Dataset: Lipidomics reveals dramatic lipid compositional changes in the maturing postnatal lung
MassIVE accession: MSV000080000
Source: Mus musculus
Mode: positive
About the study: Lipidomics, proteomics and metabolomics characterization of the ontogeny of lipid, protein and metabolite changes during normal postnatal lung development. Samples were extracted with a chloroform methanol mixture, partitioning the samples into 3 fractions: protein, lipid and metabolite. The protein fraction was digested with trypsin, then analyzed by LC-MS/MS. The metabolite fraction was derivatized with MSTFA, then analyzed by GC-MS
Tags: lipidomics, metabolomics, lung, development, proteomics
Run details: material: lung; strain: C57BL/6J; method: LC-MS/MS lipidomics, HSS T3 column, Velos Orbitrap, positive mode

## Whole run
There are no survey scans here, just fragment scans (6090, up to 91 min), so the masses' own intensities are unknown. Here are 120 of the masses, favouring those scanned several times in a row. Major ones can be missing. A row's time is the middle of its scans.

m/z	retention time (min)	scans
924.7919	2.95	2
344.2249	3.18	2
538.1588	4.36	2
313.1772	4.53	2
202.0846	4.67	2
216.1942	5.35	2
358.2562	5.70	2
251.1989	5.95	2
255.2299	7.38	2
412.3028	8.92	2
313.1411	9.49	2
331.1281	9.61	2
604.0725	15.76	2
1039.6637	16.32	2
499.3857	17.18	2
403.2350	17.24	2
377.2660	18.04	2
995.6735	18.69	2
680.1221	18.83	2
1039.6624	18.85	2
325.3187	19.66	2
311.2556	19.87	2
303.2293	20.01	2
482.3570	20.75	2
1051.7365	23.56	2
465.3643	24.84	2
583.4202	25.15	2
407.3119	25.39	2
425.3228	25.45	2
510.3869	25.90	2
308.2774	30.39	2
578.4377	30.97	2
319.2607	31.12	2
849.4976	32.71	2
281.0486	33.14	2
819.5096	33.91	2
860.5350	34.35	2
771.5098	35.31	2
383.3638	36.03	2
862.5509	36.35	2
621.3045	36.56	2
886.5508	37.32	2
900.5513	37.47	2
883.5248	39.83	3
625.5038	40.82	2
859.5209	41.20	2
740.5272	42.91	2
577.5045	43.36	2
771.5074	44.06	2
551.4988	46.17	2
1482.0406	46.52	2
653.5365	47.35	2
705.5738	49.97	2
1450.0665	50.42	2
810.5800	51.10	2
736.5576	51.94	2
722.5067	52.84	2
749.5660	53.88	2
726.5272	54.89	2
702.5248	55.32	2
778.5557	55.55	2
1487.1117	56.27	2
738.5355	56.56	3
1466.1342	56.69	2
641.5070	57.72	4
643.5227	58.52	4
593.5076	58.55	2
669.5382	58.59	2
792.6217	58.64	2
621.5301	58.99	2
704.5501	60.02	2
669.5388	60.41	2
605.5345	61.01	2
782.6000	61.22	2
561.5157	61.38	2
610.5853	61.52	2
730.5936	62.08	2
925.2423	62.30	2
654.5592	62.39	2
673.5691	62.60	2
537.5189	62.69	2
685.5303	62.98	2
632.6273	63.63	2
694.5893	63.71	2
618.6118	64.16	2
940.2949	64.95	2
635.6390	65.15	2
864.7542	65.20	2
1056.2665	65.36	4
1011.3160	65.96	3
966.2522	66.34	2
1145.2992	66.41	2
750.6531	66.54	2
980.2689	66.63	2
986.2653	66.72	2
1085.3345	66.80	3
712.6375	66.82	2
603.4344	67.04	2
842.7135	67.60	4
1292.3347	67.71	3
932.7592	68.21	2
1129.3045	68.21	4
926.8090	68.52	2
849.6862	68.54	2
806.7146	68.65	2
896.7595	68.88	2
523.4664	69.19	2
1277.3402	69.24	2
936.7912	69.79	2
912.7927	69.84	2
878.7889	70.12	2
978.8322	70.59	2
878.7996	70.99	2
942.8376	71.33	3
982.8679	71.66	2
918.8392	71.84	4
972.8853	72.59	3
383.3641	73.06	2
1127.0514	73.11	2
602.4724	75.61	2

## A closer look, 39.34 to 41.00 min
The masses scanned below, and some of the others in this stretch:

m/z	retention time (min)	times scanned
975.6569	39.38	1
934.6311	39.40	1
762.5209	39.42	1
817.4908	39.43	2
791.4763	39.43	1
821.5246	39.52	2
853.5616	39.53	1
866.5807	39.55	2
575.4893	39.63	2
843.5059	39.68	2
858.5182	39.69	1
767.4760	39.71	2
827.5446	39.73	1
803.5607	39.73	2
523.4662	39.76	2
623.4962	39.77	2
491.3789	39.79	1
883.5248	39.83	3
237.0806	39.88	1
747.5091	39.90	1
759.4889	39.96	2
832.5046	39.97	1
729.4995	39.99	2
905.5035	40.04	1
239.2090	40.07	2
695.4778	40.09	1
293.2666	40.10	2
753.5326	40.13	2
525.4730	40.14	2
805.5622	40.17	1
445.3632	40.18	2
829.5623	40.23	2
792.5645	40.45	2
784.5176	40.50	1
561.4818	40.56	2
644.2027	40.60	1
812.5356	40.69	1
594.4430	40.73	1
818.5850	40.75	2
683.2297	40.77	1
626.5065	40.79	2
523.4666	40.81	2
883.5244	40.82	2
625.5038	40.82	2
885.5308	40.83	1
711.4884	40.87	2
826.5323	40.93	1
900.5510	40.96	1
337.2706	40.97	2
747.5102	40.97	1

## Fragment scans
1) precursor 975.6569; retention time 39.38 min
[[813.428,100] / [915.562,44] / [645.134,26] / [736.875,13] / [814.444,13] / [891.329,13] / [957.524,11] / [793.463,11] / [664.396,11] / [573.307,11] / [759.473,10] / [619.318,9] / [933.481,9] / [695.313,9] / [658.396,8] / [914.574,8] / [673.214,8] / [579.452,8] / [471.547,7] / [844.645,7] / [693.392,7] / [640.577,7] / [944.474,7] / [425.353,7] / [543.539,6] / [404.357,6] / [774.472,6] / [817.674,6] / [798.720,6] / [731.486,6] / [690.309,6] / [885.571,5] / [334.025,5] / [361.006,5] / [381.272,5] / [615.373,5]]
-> Ion formula probably C58H91N2O10+. Another ion of the same compound would help confirm this. Much of the strong signal is not assigned to this ion.

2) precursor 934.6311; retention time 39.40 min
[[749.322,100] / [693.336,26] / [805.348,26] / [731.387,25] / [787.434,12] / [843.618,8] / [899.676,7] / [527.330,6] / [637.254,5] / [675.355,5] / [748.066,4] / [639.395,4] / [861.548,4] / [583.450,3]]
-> Ion formula probably C56H88NO10+. A better scan would help confirm this. Much of the strong signal is not assigned to this ion.

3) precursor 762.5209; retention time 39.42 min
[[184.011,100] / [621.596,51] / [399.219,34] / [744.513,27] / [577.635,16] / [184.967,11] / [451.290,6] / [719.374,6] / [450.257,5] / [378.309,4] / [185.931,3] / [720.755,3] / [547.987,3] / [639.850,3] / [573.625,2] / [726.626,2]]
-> Ion formula probably C40H77NO10P+.

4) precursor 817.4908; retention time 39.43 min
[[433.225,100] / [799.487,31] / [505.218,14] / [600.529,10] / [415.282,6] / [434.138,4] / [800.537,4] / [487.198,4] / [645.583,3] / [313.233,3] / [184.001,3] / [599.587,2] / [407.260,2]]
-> Ion formula probably C44H75NaO10P+.
Peak formulas, by exact mass:
- 415.282 C26H39O4+
- 505.218 C23H38O10P+

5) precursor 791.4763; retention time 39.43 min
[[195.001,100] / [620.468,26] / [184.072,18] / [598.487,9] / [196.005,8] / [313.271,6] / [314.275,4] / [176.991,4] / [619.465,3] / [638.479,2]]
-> Likely formula C42H73O10P ([M+Na]+, ion C42H73NaO10P+).
Peak formulas, by exact mass:
- 195.001 C3H9NaO6P+
- 313.271 C19H37O3+

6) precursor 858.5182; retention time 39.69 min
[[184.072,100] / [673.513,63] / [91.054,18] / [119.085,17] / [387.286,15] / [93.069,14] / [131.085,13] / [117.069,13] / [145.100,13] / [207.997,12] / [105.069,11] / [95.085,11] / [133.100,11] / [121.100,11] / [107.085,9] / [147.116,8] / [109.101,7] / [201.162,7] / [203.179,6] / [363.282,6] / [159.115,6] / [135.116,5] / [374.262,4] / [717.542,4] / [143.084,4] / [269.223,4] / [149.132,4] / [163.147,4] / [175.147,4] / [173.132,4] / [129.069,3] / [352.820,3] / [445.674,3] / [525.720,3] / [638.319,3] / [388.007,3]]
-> PS 42:9, C48H76NO10P, [M+H]+; phosphatidylserine by its class-specific fragments.
Peak formulas, by exact mass:
- 91.054 C7H7+
- 93.069 C7H9+
- 95.085 C7H11+
- 105.069 C8H9+
- 107.085 C8H11+
- 109.101 C8H13+
- 117.069 C9H9+
- 119.085 C9H11+
- 121.100 C9H13+
- 131.085 C10H11+
- 133.100 C10H13+
- 135.116 C10H15+
- 143.084 C11H11+
- 145.100 C11H13+
- 147.116 C11H15+
- 159.115 C12H15+
- 201.162 C15H21+
- 203.179 C15H23+
- 387.286 C25H39O3+
- 717.542 C47H73O5+

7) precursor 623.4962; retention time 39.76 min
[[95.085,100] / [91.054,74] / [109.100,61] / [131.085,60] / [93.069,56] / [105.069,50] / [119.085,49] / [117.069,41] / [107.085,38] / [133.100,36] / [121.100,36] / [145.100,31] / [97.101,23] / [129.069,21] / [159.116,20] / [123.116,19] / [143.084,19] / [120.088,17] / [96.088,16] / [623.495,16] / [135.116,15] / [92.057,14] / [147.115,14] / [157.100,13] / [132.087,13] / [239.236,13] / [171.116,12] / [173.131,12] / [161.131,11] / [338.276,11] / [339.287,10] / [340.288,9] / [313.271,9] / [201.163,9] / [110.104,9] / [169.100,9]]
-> Ion formula C41H67O4+; adduct and structure open. Likely class: Glycerolipids.
Peak formulas, by exact mass:
- 91.054 C7H7+
- 93.069 C7H9+
- 95.085 C7H11+
- 97.101 C7H13+
- 105.069 C8H9+
- 107.085 C8H11+
- 109.100 C8H13+
- 117.069 C9H9+
- 119.085 C9H11+
- 121.100 C9H13+
- 123.116 C9H15+
- 129.069 C10H9+
- 131.085 C10H11+
- 133.100 C10H13+
- 135.116 C10H15+
- 143.084 C11H11+
- 145.100 C11H13+
- 147.115 C11H15+
- 157.100 C12H13+
- 159.116 C12H15+
- 161.131 C12H17+
- 169.100 C13H13+
- 171.116 C13H15+
- 173.131 C13H17+
- 201.163 C15H21+
- 239.236 C16H31O+
- 313.271 C19H37O3+
- 339.287 C21H39O3+
- 623.495 precursor

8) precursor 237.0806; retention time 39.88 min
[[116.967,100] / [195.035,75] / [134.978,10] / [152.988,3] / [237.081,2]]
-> Reads as inorganic or metal-containing ion.

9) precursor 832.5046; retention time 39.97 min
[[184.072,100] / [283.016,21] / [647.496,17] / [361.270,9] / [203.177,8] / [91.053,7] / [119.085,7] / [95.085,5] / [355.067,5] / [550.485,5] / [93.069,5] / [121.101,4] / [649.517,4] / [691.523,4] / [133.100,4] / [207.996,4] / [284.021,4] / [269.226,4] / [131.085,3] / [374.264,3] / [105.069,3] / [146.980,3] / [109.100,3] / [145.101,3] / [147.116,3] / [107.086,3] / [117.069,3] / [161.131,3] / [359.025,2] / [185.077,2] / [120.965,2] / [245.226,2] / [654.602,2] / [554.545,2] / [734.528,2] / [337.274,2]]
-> Lipid PS 40:8 (C46H74NO10P, [M+H]+); chains and positions are not fixed.
Peak formulas, by exact mass:
- 91.053 C7H7+
- 93.069 C7H9+
- 95.085 C7H11+
- 119.085 C9H11+
- 121.101 C9H13+
- 184.072 C5H15NO4P+
- 203.177 C15H23+
- 361.270 C23H37O3+
- 649.517 C43H69O4+

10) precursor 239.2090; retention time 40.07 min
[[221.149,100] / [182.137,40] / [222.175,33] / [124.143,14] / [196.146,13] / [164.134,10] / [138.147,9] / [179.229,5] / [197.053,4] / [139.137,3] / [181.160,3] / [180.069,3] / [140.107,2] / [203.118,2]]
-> Ion formula C14H27N2O+; adduct and structure open. A better scan would help confirm this. Much of the strong signal is not assigned to this ion.

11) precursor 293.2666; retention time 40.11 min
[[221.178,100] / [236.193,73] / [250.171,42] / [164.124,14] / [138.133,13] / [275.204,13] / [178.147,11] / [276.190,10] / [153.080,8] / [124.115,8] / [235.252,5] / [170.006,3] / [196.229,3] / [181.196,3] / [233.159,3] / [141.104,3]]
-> Ion formula C17H33N4+; adduct and structure open. A better scan would help confirm this. Much of the strong signal is not assigned to this ion.

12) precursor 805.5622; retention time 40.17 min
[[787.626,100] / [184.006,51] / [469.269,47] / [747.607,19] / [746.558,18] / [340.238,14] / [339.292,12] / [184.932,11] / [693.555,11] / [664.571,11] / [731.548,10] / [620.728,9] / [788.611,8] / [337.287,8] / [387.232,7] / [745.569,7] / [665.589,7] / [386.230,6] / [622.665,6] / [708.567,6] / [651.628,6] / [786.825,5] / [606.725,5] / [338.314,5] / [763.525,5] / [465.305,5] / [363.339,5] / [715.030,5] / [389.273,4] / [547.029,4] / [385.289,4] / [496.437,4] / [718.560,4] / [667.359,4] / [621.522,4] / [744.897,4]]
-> Ion formula probably C42H82N2O10P+. Another ion of the same compound would help confirm this.

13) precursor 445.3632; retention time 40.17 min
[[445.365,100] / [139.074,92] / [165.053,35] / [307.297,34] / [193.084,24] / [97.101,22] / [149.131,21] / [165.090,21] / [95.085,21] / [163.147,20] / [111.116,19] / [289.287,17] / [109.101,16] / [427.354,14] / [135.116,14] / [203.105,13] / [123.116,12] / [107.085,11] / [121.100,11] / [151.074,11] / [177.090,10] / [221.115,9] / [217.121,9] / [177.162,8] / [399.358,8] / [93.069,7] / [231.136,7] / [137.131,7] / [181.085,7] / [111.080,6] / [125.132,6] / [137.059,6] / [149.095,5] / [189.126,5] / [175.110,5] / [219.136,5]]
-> Ion formula C29H49O3+; adduct and structure open.
Peak formulas, by exact mass:
- 93.069 C7H9+
- 95.085 C7H11+
- 97.101 C7H13+
- 107.085 C8H11+
- 109.101 C8H13+
- 111.080 C7H11O+
- 111.116 C8H15+
- 121.100 C9H13+
- 123.116 C9H15+
- 125.132 C9H17+
- 135.116 C10H15+
- 137.059 C8H9O2+
- 137.131 C10H17+
- 139.074 C8H11O2+
- 149.095 C10H13O+
- 149.131 C11H17+
- 151.074 C9H11O2+
- 163.147 C12H19+
- 165.053 C9H9O3+
- 165.090 C10H13O2+
- 175.110 C12H15O+
- 177.090 C11H13O2+
- 177.162 C13H21+
- 181.085 C10H13O3+
- 189.126 C13H17O+
- 193.084 C11H13O3+
- 203.105 C13H15O2+
- 217.121 C14H17O2+
- 219.136 C14H19O2+
- 221.115 C13H17O3+
- 231.136 C15H19O2+
- 289.287 C21H37+
- 307.297 C21H39O+
- 399.358 C28H47O+
- 427.354 C29H47O2+
- 445.365 precursor

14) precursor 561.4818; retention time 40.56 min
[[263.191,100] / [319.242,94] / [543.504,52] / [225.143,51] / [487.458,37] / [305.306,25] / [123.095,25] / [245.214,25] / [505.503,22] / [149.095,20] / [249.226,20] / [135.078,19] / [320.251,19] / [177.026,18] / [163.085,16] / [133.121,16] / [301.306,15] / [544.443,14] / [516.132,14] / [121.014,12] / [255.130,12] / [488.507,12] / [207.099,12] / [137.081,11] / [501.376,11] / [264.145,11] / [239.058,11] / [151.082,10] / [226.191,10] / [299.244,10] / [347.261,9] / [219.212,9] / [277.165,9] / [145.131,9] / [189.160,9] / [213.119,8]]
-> Ion formula C36H65O4+; adduct and structure open. A better scan would help confirm this. Much of the strong signal is not assigned to this ion.

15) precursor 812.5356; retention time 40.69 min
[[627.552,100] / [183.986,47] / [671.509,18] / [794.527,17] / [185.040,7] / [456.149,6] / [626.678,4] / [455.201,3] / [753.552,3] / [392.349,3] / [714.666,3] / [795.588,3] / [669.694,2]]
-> Probably PC 34:2;O2, C42H80NO10P, as [M+Na]+. Another ion of the same compound would help confirm this.
Peak formulas, by exact mass:
- 185.040 C6H10NaO5+
- 627.552 C38H75O6+
- 671.509 C40H73NaO4P+
- 794.527 C42H78NNaO9P+

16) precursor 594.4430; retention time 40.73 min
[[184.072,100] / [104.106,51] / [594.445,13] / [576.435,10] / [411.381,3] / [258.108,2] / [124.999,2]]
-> lysophosphatidylcholine; LPC 23:0; C31H64NO7P; [M+H]+.
Peak formulas, by exact mass:
- 104.106 C5H14NO+
- 184.072 C5H15NO4P+
- 576.435 C31H63NO6P+
- 594.445 precursor

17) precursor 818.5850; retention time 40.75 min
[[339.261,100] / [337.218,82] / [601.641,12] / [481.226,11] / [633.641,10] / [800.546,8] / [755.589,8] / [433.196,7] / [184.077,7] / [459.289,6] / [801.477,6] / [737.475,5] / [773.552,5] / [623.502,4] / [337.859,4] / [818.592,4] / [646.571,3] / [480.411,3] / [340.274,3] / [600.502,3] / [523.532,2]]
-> Ion formula probably C44H85NO10P+. A better scan would help confirm this. Much of the strong signal is not assigned to this ion.

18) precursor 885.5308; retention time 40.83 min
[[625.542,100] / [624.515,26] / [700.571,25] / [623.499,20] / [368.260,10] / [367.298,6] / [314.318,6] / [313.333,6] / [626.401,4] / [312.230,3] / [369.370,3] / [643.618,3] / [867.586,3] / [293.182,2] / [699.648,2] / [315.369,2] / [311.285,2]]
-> Probably PI 38:6, C47H79O13P, as [M+H]+. What was isolated is the M+2 isotope of that ion.

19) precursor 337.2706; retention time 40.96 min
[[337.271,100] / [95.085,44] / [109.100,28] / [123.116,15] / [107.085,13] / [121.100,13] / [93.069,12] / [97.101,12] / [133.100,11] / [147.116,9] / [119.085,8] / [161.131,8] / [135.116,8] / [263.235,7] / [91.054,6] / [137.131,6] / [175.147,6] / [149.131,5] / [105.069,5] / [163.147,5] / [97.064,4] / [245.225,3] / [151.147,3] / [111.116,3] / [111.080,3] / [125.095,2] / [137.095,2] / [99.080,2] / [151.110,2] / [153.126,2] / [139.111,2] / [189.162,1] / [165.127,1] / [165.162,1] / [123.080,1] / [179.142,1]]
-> Probably MG 18:2, C21H38O4, as [M+H-H2O]+.
Peak formulas, by exact mass:
- 91.054 C7H7+
- 93.069 C7H9+
- 95.085 C7H11+
- 97.064 C6H9O+
- 97.101 C7H13+
- 105.069 C8H9+
- 107.085 C8H11+
- 109.100 C8H13+
- 111.080 C7H11O+
- 111.116 C8H15+
- 119.085 C9H11+
- 121.100 C9H13+
- 123.116 C9H15+
- 125.095 C8H13O+
- 133.100 C10H13+
- 135.116 C10H15+
- 137.131 C10H17+
- 147.116 C11H15+
- 149.131 C11H17+
- 151.147 C11H19+
- 161.131 C12H17+
- 163.147 C12H19+
- 175.147 C13H19+
- 245.225 C18H29+
- 263.235 C18H31O+
- 337.271 precursor

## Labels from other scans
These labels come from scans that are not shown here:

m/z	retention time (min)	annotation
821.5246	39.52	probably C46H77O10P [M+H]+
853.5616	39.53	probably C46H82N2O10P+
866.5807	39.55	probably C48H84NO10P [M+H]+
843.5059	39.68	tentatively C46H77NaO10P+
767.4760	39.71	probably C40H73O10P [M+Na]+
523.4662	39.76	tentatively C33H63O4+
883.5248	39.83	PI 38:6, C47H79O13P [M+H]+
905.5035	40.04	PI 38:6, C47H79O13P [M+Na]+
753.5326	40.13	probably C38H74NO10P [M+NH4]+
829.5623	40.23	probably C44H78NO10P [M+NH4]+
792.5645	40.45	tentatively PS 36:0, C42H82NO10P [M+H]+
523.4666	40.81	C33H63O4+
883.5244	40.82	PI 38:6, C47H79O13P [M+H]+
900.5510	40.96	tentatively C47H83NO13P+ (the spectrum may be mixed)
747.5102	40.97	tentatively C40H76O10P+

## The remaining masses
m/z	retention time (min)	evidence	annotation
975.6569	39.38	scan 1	tentatively C58H91N2O10+ (the spectrum may be mixed)
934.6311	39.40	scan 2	tentatively C56H88NO10+ (the spectrum may be mixed)
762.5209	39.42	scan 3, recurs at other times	tentatively C40H77NO10P+ (perhaps background, or a peak's tail)
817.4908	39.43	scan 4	tentatively C44H75NaO10P+
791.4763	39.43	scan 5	probably C42H73O10P [M+Na]+
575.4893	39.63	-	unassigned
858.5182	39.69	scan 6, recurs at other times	PS 42:9, C48H76NO10P [M+H]+ (perhaps background, or a peak's tail)
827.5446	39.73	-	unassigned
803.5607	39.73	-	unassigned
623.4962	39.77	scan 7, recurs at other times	C41H67O4+ (perhaps background, or a peak's tail)
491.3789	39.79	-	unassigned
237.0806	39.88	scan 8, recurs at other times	probably an inorganic or metal-containing ion (perhaps background, or a peak's tail)
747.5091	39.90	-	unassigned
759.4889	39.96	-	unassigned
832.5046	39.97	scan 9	PS 40:8, C46H74NO10P [M+H]+
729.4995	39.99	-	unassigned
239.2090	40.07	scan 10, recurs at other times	probably C14H27N2O+ (the spectrum may be mixed) (perhaps background, or a peak's tail)
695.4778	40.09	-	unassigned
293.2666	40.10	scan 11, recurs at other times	probably C17H33N4+ (the spectrum may be mixed) (perhaps background, or a peak's tail)
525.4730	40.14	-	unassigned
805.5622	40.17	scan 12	tentatively C42H82N2O10P+
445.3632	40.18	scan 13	C29H49O3+
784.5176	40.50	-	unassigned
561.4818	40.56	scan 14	probably C36H65O4+ (the spectrum may be mixed)
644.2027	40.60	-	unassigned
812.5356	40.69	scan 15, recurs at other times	likely PC 34:2;O2, C42H80NO10P [M+Na]+ (perhaps background, or a peak's tail)
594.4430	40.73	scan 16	LPC 23:0, C31H64NO7P [M+H]+
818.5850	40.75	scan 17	tentatively C44H85NO10P+ (the spectrum may be mixed)
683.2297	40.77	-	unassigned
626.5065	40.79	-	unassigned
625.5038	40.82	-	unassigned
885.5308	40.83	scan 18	perhaps an isotope peak of C47H80O13P+
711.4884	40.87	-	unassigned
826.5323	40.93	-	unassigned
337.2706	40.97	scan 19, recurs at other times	likely MG 18:2, C21H38O4 [M+H-H2O]+ (perhaps background, or a peak's tail)